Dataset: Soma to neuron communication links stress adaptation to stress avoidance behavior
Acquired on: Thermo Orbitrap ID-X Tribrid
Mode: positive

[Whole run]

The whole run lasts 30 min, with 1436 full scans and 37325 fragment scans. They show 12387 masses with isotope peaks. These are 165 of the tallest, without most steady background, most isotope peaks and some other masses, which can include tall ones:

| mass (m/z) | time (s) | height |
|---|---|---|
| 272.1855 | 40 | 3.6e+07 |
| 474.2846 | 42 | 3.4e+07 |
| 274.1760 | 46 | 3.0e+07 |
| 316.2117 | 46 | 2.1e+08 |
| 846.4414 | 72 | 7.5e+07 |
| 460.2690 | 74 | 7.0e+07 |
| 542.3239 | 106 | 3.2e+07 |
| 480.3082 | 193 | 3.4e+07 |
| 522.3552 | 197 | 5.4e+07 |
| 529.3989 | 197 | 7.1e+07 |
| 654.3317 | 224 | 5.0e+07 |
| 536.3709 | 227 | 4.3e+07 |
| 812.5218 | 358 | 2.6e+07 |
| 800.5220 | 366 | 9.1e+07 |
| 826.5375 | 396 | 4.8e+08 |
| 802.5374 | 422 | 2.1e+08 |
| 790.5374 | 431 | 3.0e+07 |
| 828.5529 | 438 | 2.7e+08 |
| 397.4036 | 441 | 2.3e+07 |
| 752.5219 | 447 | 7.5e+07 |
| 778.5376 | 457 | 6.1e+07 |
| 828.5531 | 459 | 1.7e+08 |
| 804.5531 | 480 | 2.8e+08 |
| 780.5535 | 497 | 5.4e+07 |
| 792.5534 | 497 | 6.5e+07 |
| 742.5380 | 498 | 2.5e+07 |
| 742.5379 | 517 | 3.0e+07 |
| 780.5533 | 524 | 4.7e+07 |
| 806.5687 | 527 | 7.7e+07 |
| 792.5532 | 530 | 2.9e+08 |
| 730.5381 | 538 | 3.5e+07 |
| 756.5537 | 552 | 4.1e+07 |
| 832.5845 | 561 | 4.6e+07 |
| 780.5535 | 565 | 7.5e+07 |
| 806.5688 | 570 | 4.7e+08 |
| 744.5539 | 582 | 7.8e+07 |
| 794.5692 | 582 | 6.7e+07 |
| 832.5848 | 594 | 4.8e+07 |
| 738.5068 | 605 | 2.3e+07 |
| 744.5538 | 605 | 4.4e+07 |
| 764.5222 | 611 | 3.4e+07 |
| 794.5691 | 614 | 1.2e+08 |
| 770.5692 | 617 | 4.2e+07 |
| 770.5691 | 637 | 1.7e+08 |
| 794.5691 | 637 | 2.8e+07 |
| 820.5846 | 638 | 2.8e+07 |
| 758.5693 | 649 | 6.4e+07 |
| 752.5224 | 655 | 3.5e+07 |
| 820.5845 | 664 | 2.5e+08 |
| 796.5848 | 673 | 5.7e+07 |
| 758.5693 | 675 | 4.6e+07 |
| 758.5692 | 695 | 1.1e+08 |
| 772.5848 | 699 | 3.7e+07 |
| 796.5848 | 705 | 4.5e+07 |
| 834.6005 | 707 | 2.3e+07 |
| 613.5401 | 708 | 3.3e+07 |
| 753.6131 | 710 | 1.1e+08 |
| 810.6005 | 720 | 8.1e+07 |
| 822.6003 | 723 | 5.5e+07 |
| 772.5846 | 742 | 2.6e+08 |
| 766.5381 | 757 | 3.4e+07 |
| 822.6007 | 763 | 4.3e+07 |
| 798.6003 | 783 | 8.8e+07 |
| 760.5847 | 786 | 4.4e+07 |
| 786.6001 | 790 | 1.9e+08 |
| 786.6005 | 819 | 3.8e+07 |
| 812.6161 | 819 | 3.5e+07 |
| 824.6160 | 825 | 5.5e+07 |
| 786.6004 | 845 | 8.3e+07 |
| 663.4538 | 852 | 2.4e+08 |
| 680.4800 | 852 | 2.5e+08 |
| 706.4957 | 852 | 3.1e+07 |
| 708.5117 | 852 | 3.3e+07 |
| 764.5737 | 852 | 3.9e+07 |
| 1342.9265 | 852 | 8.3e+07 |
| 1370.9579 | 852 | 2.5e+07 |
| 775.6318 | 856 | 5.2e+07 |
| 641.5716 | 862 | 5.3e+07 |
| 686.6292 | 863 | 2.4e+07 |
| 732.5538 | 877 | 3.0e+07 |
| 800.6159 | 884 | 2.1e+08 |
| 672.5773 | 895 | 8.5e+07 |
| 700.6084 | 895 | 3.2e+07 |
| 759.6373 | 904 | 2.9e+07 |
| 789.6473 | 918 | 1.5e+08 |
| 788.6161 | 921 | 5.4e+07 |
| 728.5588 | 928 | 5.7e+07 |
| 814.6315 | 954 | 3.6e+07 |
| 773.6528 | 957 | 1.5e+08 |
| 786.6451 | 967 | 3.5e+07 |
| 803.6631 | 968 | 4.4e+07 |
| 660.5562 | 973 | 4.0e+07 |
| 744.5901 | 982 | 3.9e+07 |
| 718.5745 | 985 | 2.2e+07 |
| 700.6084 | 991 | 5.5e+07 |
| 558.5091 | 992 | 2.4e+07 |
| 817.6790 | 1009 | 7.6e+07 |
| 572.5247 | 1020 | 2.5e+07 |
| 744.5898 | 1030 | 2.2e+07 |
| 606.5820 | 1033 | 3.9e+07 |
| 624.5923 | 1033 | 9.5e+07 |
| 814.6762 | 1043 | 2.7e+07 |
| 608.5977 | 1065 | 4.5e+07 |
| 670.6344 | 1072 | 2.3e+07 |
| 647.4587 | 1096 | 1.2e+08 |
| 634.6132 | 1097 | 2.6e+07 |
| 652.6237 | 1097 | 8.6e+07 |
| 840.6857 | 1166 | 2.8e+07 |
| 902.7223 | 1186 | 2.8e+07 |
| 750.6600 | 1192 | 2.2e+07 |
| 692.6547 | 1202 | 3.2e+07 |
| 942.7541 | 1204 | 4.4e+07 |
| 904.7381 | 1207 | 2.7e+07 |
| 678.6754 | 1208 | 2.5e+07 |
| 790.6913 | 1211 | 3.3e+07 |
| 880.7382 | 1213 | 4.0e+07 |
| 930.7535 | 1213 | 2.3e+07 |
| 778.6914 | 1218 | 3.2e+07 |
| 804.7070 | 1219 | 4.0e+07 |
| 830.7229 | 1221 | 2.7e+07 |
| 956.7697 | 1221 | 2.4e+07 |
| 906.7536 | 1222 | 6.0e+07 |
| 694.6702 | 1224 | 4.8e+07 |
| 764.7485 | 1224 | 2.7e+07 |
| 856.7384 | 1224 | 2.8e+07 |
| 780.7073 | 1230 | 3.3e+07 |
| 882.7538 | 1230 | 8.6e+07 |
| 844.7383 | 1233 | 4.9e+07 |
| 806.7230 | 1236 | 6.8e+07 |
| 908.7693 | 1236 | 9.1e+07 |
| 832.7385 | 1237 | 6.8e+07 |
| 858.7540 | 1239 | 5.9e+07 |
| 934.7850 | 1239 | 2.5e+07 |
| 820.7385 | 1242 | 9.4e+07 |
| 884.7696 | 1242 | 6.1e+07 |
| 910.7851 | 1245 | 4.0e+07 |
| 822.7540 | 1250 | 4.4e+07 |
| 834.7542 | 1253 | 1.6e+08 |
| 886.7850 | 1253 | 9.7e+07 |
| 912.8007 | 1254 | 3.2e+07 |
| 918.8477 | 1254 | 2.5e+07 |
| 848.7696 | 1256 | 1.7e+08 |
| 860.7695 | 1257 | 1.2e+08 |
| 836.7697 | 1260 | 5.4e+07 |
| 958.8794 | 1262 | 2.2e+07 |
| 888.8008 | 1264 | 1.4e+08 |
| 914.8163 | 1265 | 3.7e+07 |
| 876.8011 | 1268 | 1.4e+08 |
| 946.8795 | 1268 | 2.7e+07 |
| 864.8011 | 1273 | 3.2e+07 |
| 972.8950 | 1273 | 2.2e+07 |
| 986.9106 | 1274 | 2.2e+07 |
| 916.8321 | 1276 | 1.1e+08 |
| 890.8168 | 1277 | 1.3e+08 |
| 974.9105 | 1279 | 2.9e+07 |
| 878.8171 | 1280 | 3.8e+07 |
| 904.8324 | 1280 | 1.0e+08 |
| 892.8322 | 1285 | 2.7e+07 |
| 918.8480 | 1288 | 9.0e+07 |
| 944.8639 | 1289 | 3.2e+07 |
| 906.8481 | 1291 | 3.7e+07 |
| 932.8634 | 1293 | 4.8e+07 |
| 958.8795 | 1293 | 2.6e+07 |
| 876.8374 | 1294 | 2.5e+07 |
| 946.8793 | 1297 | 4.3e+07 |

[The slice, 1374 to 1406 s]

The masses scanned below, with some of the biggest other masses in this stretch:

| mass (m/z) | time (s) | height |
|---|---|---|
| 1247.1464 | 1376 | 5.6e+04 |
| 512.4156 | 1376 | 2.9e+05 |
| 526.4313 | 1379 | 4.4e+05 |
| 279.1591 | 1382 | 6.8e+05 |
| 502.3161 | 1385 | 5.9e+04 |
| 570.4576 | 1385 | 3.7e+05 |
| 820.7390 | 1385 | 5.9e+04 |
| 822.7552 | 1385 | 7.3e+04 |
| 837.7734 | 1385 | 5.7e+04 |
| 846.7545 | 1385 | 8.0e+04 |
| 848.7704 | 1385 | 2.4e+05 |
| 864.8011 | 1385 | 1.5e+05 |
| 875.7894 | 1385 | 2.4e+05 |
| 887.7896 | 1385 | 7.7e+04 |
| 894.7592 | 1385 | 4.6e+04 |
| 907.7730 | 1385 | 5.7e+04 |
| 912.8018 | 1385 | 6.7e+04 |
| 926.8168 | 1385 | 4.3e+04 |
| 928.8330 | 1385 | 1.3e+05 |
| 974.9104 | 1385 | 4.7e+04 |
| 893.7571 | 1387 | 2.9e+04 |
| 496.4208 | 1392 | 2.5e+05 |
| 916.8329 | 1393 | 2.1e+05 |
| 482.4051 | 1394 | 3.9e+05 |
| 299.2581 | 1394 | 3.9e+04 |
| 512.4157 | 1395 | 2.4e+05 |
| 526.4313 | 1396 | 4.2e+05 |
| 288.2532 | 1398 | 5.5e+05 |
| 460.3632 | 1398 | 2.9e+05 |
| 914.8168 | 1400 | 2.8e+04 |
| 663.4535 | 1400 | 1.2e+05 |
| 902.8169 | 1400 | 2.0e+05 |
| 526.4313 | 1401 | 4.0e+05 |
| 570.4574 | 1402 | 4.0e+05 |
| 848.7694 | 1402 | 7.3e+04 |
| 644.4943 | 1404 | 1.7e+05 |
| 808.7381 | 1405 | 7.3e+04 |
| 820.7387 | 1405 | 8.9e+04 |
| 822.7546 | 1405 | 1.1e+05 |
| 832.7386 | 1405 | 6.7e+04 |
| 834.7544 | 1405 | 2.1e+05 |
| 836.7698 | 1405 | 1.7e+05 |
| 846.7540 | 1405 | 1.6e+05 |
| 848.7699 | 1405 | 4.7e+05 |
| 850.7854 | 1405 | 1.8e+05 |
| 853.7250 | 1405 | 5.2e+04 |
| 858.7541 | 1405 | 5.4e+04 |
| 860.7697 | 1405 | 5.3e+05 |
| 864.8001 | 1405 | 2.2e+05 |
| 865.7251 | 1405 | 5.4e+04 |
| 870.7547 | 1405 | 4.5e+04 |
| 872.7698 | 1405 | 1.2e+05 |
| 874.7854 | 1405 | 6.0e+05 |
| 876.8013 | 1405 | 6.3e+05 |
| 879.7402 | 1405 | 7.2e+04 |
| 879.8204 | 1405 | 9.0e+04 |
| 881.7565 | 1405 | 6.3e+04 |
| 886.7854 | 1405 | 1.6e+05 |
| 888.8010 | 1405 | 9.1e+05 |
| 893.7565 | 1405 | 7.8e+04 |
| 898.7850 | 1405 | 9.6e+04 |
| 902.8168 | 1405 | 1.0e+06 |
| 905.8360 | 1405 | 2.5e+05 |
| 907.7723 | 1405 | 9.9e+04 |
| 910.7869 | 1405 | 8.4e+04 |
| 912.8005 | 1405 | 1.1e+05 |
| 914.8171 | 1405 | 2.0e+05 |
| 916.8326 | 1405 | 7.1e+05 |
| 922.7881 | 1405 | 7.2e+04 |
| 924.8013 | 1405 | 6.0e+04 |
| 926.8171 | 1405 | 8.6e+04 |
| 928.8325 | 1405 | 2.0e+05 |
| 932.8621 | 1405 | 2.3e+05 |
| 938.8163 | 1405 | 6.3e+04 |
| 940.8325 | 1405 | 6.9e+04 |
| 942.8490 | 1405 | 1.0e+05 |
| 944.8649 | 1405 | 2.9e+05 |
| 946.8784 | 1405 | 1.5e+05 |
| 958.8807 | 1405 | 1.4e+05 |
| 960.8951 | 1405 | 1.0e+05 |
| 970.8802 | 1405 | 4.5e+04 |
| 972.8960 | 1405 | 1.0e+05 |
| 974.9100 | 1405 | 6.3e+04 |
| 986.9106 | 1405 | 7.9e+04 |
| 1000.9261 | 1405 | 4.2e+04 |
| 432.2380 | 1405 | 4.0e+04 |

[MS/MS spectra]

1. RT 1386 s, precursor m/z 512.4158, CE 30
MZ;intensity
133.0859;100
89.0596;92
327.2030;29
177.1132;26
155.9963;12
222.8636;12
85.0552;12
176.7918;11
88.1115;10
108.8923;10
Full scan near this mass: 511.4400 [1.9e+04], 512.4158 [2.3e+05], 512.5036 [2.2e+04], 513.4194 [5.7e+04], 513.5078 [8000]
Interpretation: Tentatively Dodecylheptaglycol, CCCCCCCCCCCCOCCOCCOCCOCCOCCOCCOCCO or a related isomer (C26H54O8, [M+NH4]+). This scan alone may not settle the call.
Peak assignments:
m/z 133.0859 C6H13O3+
m/z 89.0596 C4H9O2+
Chance of each structure for C26H54O8 [M+NH4]+:
35% Dodecylheptaglycol, CCCCCCCCCCCCOCCOCCOCCOCCOCCOCCOCCO
8% CCCCCCOCCOCCOCCOCCOCCOCCOCCOCCCCCC
6% CCCCCCCOCCOCCOCCOCCOCCOCCOCCOCCCCC
51% other

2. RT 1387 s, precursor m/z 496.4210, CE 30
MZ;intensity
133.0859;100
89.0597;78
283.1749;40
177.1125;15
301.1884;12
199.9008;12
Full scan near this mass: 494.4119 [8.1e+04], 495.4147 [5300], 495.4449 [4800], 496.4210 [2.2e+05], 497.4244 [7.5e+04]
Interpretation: Ion C26H58NO7+, likely [M+NH4]+ of C26H54O7; structure open. Likely class: Organooxygen compounds.
Peak assignments:
m/z 283.1749 C12H27O7+

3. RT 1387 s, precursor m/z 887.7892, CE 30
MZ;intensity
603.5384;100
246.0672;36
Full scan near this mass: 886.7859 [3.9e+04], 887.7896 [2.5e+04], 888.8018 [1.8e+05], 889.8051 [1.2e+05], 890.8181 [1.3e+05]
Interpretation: The ion is C56H104NO6+. The selected precursor is its M+1 isotope peak.

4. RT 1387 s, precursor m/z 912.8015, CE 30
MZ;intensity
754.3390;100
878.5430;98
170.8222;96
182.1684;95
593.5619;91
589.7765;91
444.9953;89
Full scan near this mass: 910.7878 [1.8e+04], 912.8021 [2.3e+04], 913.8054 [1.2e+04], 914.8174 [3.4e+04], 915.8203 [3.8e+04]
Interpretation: Best ion formula, uncertain: C58H106NO6+. Much of the strong signal is not assigned to this ion.

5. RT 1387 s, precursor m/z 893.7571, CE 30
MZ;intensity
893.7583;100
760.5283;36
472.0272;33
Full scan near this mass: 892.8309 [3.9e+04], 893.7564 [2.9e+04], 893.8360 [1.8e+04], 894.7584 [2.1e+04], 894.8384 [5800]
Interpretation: Best ion formula, uncertain: C56H102NaO6+. This ion alone may not settle the call.

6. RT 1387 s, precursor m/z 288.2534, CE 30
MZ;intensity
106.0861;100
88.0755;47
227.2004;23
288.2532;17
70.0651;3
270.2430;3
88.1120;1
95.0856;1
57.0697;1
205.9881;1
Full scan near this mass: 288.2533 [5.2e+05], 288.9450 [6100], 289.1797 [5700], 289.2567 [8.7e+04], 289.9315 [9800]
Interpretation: Neutral formula C16H33NO3 ([M+H]+); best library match Lauryl diethanolamide, SMILES CCCCCCCCCCCC(=O)N(CCO)CCO. Branching and double-bond position are not determined by this spectrum.
Peak assignments:
m/z 288.2532 C16H34NO3+ precursor
m/z 270.2430 C16H32NO2+ (H2O lost)
m/z 227.2004 C14H27O2+ (C2H7NO lost)
m/z 106.0861 C4H12NO2+ (C12H22O lost)
m/z 88.0755 C4H10NO+
m/z 70.0651 C4H8N+

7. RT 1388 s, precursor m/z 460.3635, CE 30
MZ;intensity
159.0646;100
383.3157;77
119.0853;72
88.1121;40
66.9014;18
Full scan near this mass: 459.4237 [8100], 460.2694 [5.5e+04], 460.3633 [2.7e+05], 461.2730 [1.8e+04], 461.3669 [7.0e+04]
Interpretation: The ion is C25H50NO6+. Likely class: Glycerolipids.
Peak assignments:
m/z 383.3157 C23H43O4+ (C2H7NO2 lost)
m/z 159.0646 C7H11O4+
m/z 119.0853 C9H11+

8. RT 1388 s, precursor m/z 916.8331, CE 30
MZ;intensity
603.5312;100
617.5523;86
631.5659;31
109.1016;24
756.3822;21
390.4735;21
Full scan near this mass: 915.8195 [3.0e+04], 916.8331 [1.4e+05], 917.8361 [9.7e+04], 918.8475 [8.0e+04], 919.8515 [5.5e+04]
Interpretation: Level 3: TG 55:3 | C58H106O6 | [M+NH4]+. Only the total of carbons and double bonds is known.
Peak assignments:
m/z 631.5659 C41H75O4+
m/z 109.1016 C8H13+

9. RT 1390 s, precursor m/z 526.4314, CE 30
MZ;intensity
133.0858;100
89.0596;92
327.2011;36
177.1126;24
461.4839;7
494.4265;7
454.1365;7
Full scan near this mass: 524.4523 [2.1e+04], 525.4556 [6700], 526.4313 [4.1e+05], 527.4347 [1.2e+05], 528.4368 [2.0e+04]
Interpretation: Ion C27H60NO8+, likely [M+NH4]+ of C27H56O8; structure open.
Peak assignments:
m/z 327.2011 C14H31O8+ (C13H29N lost)
Chance of each structure for C27H56O8 [M+NH4]+:
19% CCCCCCCCCCCCCOCCOCCOCCOCCOCCOCCOCCO
10% CCCCCCCCCCCC(C)OCCOCCOCCOCCOCCOCCOCCO (in silico)
71% other

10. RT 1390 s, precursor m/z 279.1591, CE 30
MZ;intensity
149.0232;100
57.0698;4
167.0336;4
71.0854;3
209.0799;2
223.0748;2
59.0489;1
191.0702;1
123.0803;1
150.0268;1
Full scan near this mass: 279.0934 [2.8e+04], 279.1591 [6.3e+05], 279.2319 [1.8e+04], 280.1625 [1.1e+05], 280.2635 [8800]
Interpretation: The ion is C16H23O4+.
Peak assignments:
m/z 149.0232 C8H5O3+ (C8H18O lost)
m/z 57.0698 C4H9+

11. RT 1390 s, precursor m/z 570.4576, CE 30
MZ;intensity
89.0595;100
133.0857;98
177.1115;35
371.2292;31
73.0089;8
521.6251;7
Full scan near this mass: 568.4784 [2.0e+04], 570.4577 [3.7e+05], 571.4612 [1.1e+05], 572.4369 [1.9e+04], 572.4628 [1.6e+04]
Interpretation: Ion C29H64NO9+, likely [M+NH4]+ of C29H60O9; structure open. Likely class: Organooxygen compounds.
Peak assignments:
m/z 177.1115 C8H17O4+
m/z 133.0857 C6H13O3+
m/z 89.0595 C4H9O2+
Chance of each structure for C29H60O9 [M+NH4]+:
26% CCCCCCCCCCCC(C)OCCOCCOCCOCCOCCOCCOCCOCCO
14% CCCCCCCCCCCCCOCCOCCOCCOCCOCCOCCOCCOCCO
4% CCCCCCCCCCC(CC)OCCOCCOCCOCCOCCOCCOCCOCCO (in silico)
3% CCCCCCC(CCCCCC)OCCOCCOCCOCCOCCOCCOCCOCCO (in silico)
53% other

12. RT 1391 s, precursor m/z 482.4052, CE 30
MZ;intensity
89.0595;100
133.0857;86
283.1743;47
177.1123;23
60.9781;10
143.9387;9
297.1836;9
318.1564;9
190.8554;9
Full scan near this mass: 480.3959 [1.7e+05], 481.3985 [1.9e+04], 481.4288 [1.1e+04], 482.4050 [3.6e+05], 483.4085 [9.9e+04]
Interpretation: Ion C25H56NO7+, likely [M+NH4]+ of C25H52O7; structure open. Likely class: Organooxygen compounds.
Peak assignments:
m/z 283.1743 C12H27O7+ (C13H29N lost)
Chance of each structure for C25H52O7 [M+NH4]+:
28% CCCCCCCCCCCCCOCCOCCOCCOCCOCCOCCO
6% CCCCCCCCCCCC(C)OCCOCCOCCOCCOCCOCCO (in silico)
66% other

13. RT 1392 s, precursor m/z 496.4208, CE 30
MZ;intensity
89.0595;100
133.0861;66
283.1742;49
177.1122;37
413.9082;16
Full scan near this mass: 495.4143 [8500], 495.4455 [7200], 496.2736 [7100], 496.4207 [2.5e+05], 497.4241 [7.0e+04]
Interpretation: Ion C26H58NO7+, likely [M+NH4]+ of C26H54O7; structure open. Likely class: Organooxygen compounds.
Peak assignments:
m/z 283.1742 C12H27O7+

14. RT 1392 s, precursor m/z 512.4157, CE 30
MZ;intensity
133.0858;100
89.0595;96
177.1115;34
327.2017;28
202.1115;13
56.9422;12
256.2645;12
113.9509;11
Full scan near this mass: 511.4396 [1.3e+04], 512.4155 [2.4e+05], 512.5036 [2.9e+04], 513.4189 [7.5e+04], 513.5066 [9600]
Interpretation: Ion C26H58NO8+, likely [M+NH4]+ of C26H54O8; structure open.
Peak assignments:
m/z 327.2017 C14H31O8+ (C12H27N lost)
m/z 177.1115 C8H17O4+
m/z 133.0858 C6H13O3+
m/z 89.0595 C4H9O2+

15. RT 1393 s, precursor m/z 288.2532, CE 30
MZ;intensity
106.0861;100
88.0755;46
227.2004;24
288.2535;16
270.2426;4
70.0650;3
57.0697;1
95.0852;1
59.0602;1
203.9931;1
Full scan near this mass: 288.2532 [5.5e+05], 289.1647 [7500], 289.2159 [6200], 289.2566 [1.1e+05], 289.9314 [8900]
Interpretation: [M+H]+ of Lauryl diethanolamide (C16H33NO3); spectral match. CCCCCCCCCCCC(=O)N(CCO)CCO Branching and double-bond position are not determined by this spectrum.
Peak assignments:
m/z 288.2535 C16H34NO3+ precursor
m/z 270.2426 C16H32NO2+ (H2O lost)
m/z 227.2004 C14H27O2+ (C2H7NO lost)
m/z 106.0861 C4H12NO2+ (C12H22O lost)
m/z 88.0755 C4H10NO+
m/z 70.0650 C4H8N+

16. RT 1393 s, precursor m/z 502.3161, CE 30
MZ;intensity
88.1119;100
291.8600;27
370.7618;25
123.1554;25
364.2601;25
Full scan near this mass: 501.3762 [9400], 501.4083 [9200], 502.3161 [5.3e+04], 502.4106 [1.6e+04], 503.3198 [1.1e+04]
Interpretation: Tentative formulas, best first: C29H44NO6+ 0.30. Small ions: 88.1119 C5H14N+.

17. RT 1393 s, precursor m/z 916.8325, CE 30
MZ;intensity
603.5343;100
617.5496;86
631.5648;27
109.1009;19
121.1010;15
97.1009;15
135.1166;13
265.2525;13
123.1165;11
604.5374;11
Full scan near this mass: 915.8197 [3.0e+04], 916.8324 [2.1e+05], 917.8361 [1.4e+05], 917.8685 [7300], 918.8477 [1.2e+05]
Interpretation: triacylglycerol; TG 55:3; C58H106O6; [M+NH4]+.
Peak assignments:
m/z 631.5648 C41H75O4+
m/z 617.5496 C40H73O4+
m/z 603.5343 C39H71O4+
m/z 265.2525 C18H33O+
m/z 135.1166 C10H15+
m/z 123.1165 C9H15+
m/z 121.1010 C9H13+
m/z 109.1009 C8H13+
m/z 97.1009 C7H13+

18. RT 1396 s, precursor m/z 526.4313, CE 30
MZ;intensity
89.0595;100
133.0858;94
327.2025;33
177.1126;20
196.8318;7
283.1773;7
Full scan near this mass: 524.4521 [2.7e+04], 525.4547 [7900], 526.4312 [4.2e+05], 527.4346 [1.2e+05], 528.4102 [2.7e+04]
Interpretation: Ion C27H60NO8+, likely [M+NH4]+ of C27H56O8; structure open. Likely class: Organooxygen compounds.
Chance of each structure for C27H56O8 [M+NH4]+:
19% CCCCCCCCCCCCCOCCOCCOCCOCCOCCOCCOCCO
10% CCCCCCCCCCCC(C)OCCOCCOCCOCCOCCOCCOCCO (in silico)
71% other

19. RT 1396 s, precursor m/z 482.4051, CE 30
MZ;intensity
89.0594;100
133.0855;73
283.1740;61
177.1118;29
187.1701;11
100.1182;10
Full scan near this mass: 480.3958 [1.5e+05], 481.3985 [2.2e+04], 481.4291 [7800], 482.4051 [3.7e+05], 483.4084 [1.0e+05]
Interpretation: Ion C25H56NO7+, likely [M+NH4]+ of C25H52O7; structure open. Likely class: Organooxygen compounds.
Peak assignments:
m/z 283.1740 C12H27O7+ (C13H29N lost)
Chance of each structure for C25H52O7 [M+NH4]+:
28% CCCCCCCCCCCCCOCCOCCOCCOCCOCCOCCO
6% CCCCCCCCCCCC(C)OCCOCCOCCOCCOCCOCCO (in silico)
66% other

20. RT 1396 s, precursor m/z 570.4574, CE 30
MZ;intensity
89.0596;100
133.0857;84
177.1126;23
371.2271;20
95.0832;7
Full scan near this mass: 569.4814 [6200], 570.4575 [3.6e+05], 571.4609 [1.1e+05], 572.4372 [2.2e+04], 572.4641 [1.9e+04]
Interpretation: Ion C29H64NO9+, likely [M+NH4]+ of C29H60O9; structure open. Likely class: Organooxygen compounds.
Peak assignments:
m/z 371.2271 C16H35O9+ (C13H29N lost)
m/z 177.1126 C8H17O4+
m/z 133.0857 C6H13O3+
m/z 89.0596 C4H9O2+
Chance of each structure for C29H60O9 [M+NH4]+:
26% CCCCCCCCCCCC(C)OCCOCCOCCOCCOCCOCCOCCOCCO
14% CCCCCCCCCCCCCOCCOCCOCCOCCOCCOCCOCCOCCO
4% CCCCCCCCCCC(CC)OCCOCCOCCOCCOCCOCCOCCOCCO (in silico)
3% CCCCCCC(CCCCCC)OCCOCCOCCOCCOCCOCCOCCOCCO (in silico)
53% other

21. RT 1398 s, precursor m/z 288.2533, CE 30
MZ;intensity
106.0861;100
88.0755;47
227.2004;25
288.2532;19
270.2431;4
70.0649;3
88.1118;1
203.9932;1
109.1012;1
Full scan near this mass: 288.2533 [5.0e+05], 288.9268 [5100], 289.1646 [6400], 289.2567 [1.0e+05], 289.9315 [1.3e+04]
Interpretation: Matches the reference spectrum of Lauryl diethanolamide. Formula C16H33NO3, ion [M+H]+, structure CCCCCCCCCCCC(=O)N(CCO)CCO. Branching and double-bond position are not determined by this spectrum.
Peak assignments:
m/z 288.2532 C16H34NO3+ precursor
m/z 270.2431 C16H32NO2+ (H2O lost)
m/z 227.2004 C14H27O2+ (C2H7NO lost)
m/z 106.0861 C4H12NO2+ (C12H22O lost)
m/z 88.0755 C4H10NO+
m/z 70.0649 C4H8N+

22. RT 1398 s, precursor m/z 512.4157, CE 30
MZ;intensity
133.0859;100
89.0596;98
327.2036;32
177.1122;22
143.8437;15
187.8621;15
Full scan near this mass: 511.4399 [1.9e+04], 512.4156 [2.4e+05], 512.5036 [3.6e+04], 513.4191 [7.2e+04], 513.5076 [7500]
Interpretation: Ion C26H58NO8+, likely [M+NH4]+ of C26H54O8; structure open.
Peak assignments:
m/z 177.1122 C8H17O4+
m/z 133.0859 C6H13O3+
m/z 89.0596 C4H9O2+

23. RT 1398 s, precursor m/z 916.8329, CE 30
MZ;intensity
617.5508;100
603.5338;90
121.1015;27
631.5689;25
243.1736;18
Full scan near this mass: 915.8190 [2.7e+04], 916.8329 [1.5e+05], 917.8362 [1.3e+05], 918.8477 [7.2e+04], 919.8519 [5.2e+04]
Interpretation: triacylglycerol; TG 55:3; C58H106O6; [M+NH4]+. Only the total of carbons and double bonds is known.
Peak assignments:
m/z 617.5508 C40H73O4+
m/z 603.5338 C39H71O4+
m/z 243.1736 C17H23O+
m/z 121.1015 C9H13+

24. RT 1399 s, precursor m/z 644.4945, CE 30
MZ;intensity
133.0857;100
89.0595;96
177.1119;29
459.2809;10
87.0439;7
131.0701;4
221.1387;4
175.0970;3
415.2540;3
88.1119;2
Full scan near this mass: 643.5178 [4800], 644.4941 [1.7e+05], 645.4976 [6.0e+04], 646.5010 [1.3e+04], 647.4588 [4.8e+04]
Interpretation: Ion C32H70NO11+, likely [M+NH4]+ of C32H66O11; structure open.
Peak assignments:
m/z 221.1387 C10H21O5+
m/z 177.1119 C8H17O4+
m/z 133.0857 C6H13O3+
m/z 131.0701 C6H11O3+
m/z 89.0595 C4H9O2+
m/z 87.0439 C4H7O2+
Chance of each structure for C32H66O11 [M+NH4]+:
37% CCCCCCCCCCCCOCCOCCOCCOCCOCCOCCOCCOCCOCCOCCO
6% CC(C)CC(C)CC(CC(C)C)OCCOCCOCCOCCOCCOCCOCCOCCOCCOCCO
4% CCCCCCCCCCC(C)OCCOCCOCCOCCOCCOCCOCCOCCOCCOCCO (in silico)
53% other

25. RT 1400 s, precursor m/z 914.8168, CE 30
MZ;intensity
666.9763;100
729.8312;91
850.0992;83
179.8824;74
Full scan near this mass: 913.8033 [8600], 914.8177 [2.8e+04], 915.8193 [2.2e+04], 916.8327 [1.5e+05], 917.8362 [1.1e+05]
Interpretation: Best ion formula, uncertain: C58H108NO6+. Much of the strong signal is not assigned to this ion.

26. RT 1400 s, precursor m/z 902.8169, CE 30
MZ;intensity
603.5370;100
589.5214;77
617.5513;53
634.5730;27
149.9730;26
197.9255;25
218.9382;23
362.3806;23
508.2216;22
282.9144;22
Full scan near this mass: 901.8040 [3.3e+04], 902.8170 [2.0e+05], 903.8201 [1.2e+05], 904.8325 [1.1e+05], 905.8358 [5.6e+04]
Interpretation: triacylglycerol; TG 54:3; C57H104O6; [M+NH4]+. Only the total of carbons and double bonds is known.

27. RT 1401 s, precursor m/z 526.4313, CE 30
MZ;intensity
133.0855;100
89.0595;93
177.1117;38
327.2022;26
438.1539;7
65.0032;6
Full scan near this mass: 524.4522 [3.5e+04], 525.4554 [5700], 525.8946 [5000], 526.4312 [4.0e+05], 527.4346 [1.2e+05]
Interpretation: Ion C27H60NO8+, likely [M+NH4]+ of C27H56O8; structure open. Likely class: Organooxygen compounds.
Chance of each structure for C27H56O8 [M+NH4]+:
19% CCCCCCCCCCCCCOCCOCCOCCOCCOCCOCCOCCO
10% CCCCCCCCCCCC(C)OCCOCCOCCOCCOCCOCCOCCO (in silico)
71% other

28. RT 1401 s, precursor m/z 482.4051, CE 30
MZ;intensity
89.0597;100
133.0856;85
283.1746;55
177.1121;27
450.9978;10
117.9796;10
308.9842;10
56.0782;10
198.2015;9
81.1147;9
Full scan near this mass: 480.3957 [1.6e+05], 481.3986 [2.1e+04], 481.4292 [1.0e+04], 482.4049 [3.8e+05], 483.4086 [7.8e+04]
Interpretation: Ion C25H56NO7+, likely [M+NH4]+ of C25H52O7; structure open.
Peak assignments:
m/z 283.1746 C12H27O7+ (C13H29N lost)
Chance of each structure for C25H52O7 [M+NH4]+:
28% CCCCCCCCCCCCCOCCOCCOCCOCCOCCOCCO
6% CCCCCCCCCCCC(C)OCCOCCOCCOCCOCCOCCO (in silico)
66% other

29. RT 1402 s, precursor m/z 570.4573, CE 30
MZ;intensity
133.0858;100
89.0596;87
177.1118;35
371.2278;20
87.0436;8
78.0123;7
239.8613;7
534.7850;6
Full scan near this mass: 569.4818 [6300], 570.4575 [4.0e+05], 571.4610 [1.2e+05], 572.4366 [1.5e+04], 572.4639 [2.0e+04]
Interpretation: Ion C29H64NO9+, likely [M+NH4]+ of C29H60O9; structure open.
Peak assignments:
m/z 371.2278 C16H35O9+ (C13H29N lost)
m/z 177.1118 C8H17O4+
m/z 133.0858 C6H13O3+
m/z 89.0596 C4H9O2+
m/z 87.0436 C4H7O2+
Chance of each structure for C29H60O9 [M+NH4]+:
26% CCCCCCCCCCCC(C)OCCOCCOCCOCCOCCOCCOCCOCCO
14% CCCCCCCCCCCCCOCCOCCOCCOCCOCCOCCOCCOCCO
4% CCCCCCCCCCC(CC)OCCOCCOCCOCCOCCOCCOCCOCCO (in silico)
3% CCCCCCC(CCCCCC)OCCOCCOCCOCCOCCOCCOCCOCCO (in silico)
53% other

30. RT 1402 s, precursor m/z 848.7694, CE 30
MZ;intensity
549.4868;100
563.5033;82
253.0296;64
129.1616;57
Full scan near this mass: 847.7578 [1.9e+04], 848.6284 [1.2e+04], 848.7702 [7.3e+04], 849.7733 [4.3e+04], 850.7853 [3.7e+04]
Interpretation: Ion C53H102NO6+, likely [M+NH4]+ of C53H98O6; structure open. Likely class: Glycerolipids.
Peak assignments:
m/z 563.5033 C36H67O4+
m/z 549.4868 C35H65O4+

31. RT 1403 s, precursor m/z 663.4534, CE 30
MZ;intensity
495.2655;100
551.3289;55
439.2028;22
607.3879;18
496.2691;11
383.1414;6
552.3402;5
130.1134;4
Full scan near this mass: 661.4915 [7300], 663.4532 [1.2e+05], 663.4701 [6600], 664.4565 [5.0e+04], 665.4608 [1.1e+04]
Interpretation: [M+H]+ of Tris(2,4-di-tert-butylphenyl)phosphate (C42H63O4P); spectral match. CC(C)(C)c1ccc(OP(=O)(Oc2ccc(C(C)(C)C)cc2C(C)(C)C)Oc2ccc(C(C)(C)C)cc2C(C)(C)C)c(C(C)(C)C)c1.
Peak assignments:
m/z 551.3289 C34H48O4P+ (C8H16 lost)
m/z 495.2655 C30H40O4P+ (C12H24 lost)
m/z 439.2028 C26H32O4P+

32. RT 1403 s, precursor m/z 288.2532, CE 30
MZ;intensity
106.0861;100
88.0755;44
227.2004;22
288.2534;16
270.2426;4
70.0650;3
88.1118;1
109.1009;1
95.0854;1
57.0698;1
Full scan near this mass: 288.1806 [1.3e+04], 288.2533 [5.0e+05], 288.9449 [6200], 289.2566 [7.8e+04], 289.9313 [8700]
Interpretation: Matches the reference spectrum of Lauryl diethanolamide. Formula C16H33NO3, ion [M+H]+, structure CCCCCCCCCCCC(=O)N(CCO)CCO. Branching and double-bond position are not determined by this spectrum.
Peak assignments:
m/z 288.2534 C16H34NO3+ precursor
m/z 270.2426 C16H32NO2+ (H2O lost)
m/z 227.2004 C14H27O2+ (C2H7NO lost)
m/z 106.0861 C4H12NO2+ (C12H22O lost)
m/z 88.0755 C4H10NO+
m/z 70.0650 C4H8N+

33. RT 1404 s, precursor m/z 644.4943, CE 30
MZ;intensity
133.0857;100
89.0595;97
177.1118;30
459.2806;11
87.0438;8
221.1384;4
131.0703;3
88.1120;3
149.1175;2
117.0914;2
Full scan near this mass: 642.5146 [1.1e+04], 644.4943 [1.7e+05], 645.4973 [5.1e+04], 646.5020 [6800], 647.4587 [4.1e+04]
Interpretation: Ion C32H70NO11+, likely [M+NH4]+ of C32H66O11; structure open.
Peak assignments:
m/z 177.1118 C8H17O4+
m/z 133.0857 C6H13O3+
m/z 89.0595 C4H9O2+
m/z 87.0438 C4H7O2+
Chance of each structure for C32H66O11 [M+NH4]+:
37% CCCCCCCCCCCCOCCOCCOCCOCCOCCOCCOCCOCCOCCOCCO
6% CC(C)CC(C)CC(CC(C)C)OCCOCCOCCOCCOCCOCCOCCOCCOCCOCCO
4% CCCCCCCCCCC(C)OCCOCCOCCOCCOCCOCCOCCOCCOCCOCCO (in silico)
53% other

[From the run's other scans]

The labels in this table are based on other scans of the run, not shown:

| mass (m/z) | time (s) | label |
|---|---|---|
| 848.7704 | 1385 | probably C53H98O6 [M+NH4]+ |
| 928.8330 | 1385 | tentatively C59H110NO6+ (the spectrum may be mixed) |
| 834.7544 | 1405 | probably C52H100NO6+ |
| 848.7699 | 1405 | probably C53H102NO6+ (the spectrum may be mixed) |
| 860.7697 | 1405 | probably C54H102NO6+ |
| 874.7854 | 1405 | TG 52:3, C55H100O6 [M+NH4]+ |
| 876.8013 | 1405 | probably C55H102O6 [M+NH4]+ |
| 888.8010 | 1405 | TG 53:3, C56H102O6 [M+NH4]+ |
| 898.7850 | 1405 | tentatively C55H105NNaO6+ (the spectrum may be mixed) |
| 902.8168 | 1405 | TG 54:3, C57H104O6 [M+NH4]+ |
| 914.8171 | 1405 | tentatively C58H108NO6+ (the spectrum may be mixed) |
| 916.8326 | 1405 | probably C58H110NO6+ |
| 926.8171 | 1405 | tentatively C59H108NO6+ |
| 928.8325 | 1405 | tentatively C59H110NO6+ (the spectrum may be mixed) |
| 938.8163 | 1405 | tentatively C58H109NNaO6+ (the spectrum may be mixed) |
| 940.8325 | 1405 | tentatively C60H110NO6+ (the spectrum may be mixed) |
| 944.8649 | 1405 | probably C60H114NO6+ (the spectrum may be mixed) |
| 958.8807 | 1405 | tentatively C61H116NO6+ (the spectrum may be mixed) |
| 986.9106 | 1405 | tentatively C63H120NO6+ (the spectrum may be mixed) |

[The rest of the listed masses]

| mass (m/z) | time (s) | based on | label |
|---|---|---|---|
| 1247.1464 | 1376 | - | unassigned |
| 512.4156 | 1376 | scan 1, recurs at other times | tentatively Dodecylheptaglycol or an isomer, C26H54O8 [M+NH4]+, usually a lab contaminant (perhaps background, or a peak's tail) |
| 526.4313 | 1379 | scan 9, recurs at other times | probably C27H56O8 [M+NH4]+ (perhaps background, or a peak's tail) |
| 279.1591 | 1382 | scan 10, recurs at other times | C16H23O4+ (perhaps background, or a peak's tail) |
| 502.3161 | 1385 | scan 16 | unassigned |
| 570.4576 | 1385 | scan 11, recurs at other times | probably C29H60O9 [M+NH4]+ (perhaps background, or a peak's tail) |
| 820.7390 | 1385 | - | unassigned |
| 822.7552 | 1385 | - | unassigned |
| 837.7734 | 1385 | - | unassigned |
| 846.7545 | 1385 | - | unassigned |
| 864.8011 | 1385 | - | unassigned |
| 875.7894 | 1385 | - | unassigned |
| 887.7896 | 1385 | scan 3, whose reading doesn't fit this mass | unassigned |
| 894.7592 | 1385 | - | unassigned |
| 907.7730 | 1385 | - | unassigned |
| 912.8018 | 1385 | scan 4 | tentatively C58H106NO6+ (the spectrum may be mixed) |
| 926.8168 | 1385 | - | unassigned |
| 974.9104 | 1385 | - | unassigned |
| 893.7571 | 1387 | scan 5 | tentatively C56H102NaO6+ |
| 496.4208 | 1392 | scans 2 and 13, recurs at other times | probably C26H54O7 [M+NH4]+ (perhaps background, or a peak's tail) |
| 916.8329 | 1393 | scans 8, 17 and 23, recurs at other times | TG 55:3, C58H106O6 [M+NH4]+ (perhaps background, or a peak's tail) |
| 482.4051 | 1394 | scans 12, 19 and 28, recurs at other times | probably C25H52O7 [M+NH4]+ (perhaps background, or a peak's tail) |
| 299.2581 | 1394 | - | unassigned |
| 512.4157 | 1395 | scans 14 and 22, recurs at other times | probably C26H54O8 [M+NH4]+ (perhaps background, or a peak's tail) |
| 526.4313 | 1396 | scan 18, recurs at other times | probably C27H56O8 [M+NH4]+ (perhaps background, or a peak's tail) |
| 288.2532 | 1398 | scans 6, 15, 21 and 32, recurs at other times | putatively Lauryl diethanolamide or an isomer, C16H33NO3 [M+H]+, usually a lab contaminant (perhaps background, or a peak's tail) |
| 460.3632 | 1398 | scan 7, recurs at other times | C25H50NO6+ (perhaps background, or a peak's tail) |
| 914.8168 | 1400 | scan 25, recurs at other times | tentatively C58H108NO6+ (the spectrum may be mixed) (perhaps background, or a peak's tail) |
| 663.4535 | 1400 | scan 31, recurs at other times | putatively Tris(2,4-di-tert-butylphenyl)phosphate, C42H63O4P [M+H]+, usually a lab contaminant (perhaps background, or a peak's tail) |
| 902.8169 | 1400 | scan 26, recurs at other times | TG 54:3, C57H104O6 [M+NH4]+ (perhaps background, or a peak's tail) |
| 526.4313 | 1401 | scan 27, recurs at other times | probably C27H56O8 [M+NH4]+ (perhaps background, or a peak's tail) |
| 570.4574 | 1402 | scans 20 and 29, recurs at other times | probably C29H60O9 [M+NH4]+ (perhaps background, or a peak's tail) |
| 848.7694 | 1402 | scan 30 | probably C53H98O6 [M+NH4]+ |
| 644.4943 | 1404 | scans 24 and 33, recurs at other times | probably C32H66O11 [M+NH4]+ (perhaps background, or a peak's tail) |
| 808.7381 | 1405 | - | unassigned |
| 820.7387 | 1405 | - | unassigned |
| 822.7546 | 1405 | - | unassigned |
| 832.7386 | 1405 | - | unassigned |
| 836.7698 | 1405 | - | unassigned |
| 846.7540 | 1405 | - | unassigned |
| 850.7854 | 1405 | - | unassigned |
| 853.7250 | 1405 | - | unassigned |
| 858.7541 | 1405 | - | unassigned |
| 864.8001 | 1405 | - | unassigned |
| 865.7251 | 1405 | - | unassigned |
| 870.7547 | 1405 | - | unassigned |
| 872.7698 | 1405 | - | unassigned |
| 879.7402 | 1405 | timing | probably [M+Na]+ of the molecule that gives 874.7854 (TG 52:3) |
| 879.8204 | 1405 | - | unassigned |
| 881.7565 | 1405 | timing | probably [M+Na]+ of the molecule that gives 876.8013 (C55H102O6) |
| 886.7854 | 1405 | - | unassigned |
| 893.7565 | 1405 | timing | probably [M+Na]+ of the molecule that gives 888.8010 (TG 53:3) |
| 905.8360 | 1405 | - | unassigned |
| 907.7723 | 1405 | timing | probably [M+Na]+ of the molecule that gives 902.8168 (TG 54:3) |
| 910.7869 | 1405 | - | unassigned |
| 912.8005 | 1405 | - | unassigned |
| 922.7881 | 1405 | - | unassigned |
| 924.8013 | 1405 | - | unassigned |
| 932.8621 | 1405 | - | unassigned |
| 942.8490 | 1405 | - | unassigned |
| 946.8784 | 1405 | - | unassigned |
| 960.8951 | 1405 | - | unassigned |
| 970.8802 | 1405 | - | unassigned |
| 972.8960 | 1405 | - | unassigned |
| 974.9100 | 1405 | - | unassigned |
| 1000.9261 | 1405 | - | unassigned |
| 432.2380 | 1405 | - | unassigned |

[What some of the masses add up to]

- At 1405 s, 2 masses probably come from one molecule, TG 54:3 (C57H104O6): 902.8168 [M+NH4]+ and 907.7723 [M+Na]+.
- At 1405 s, 2 masses probably come from one molecule, TG 53:3 (C56H102O6): 888.8010 [M+NH4]+ and 893.7565 [M+Na]+.
- At 1405 s, 2 masses probably come from one molecule, TG 52:3 (C55H100O6): 874.7854 [M+NH4]+ and 879.7402 [M+Na]+.
- At 1405 s, 2 masses probably come from one molecule, C55H102O6: 876.8013 [M+NH4]+ and 881.7565 [M+Na]+.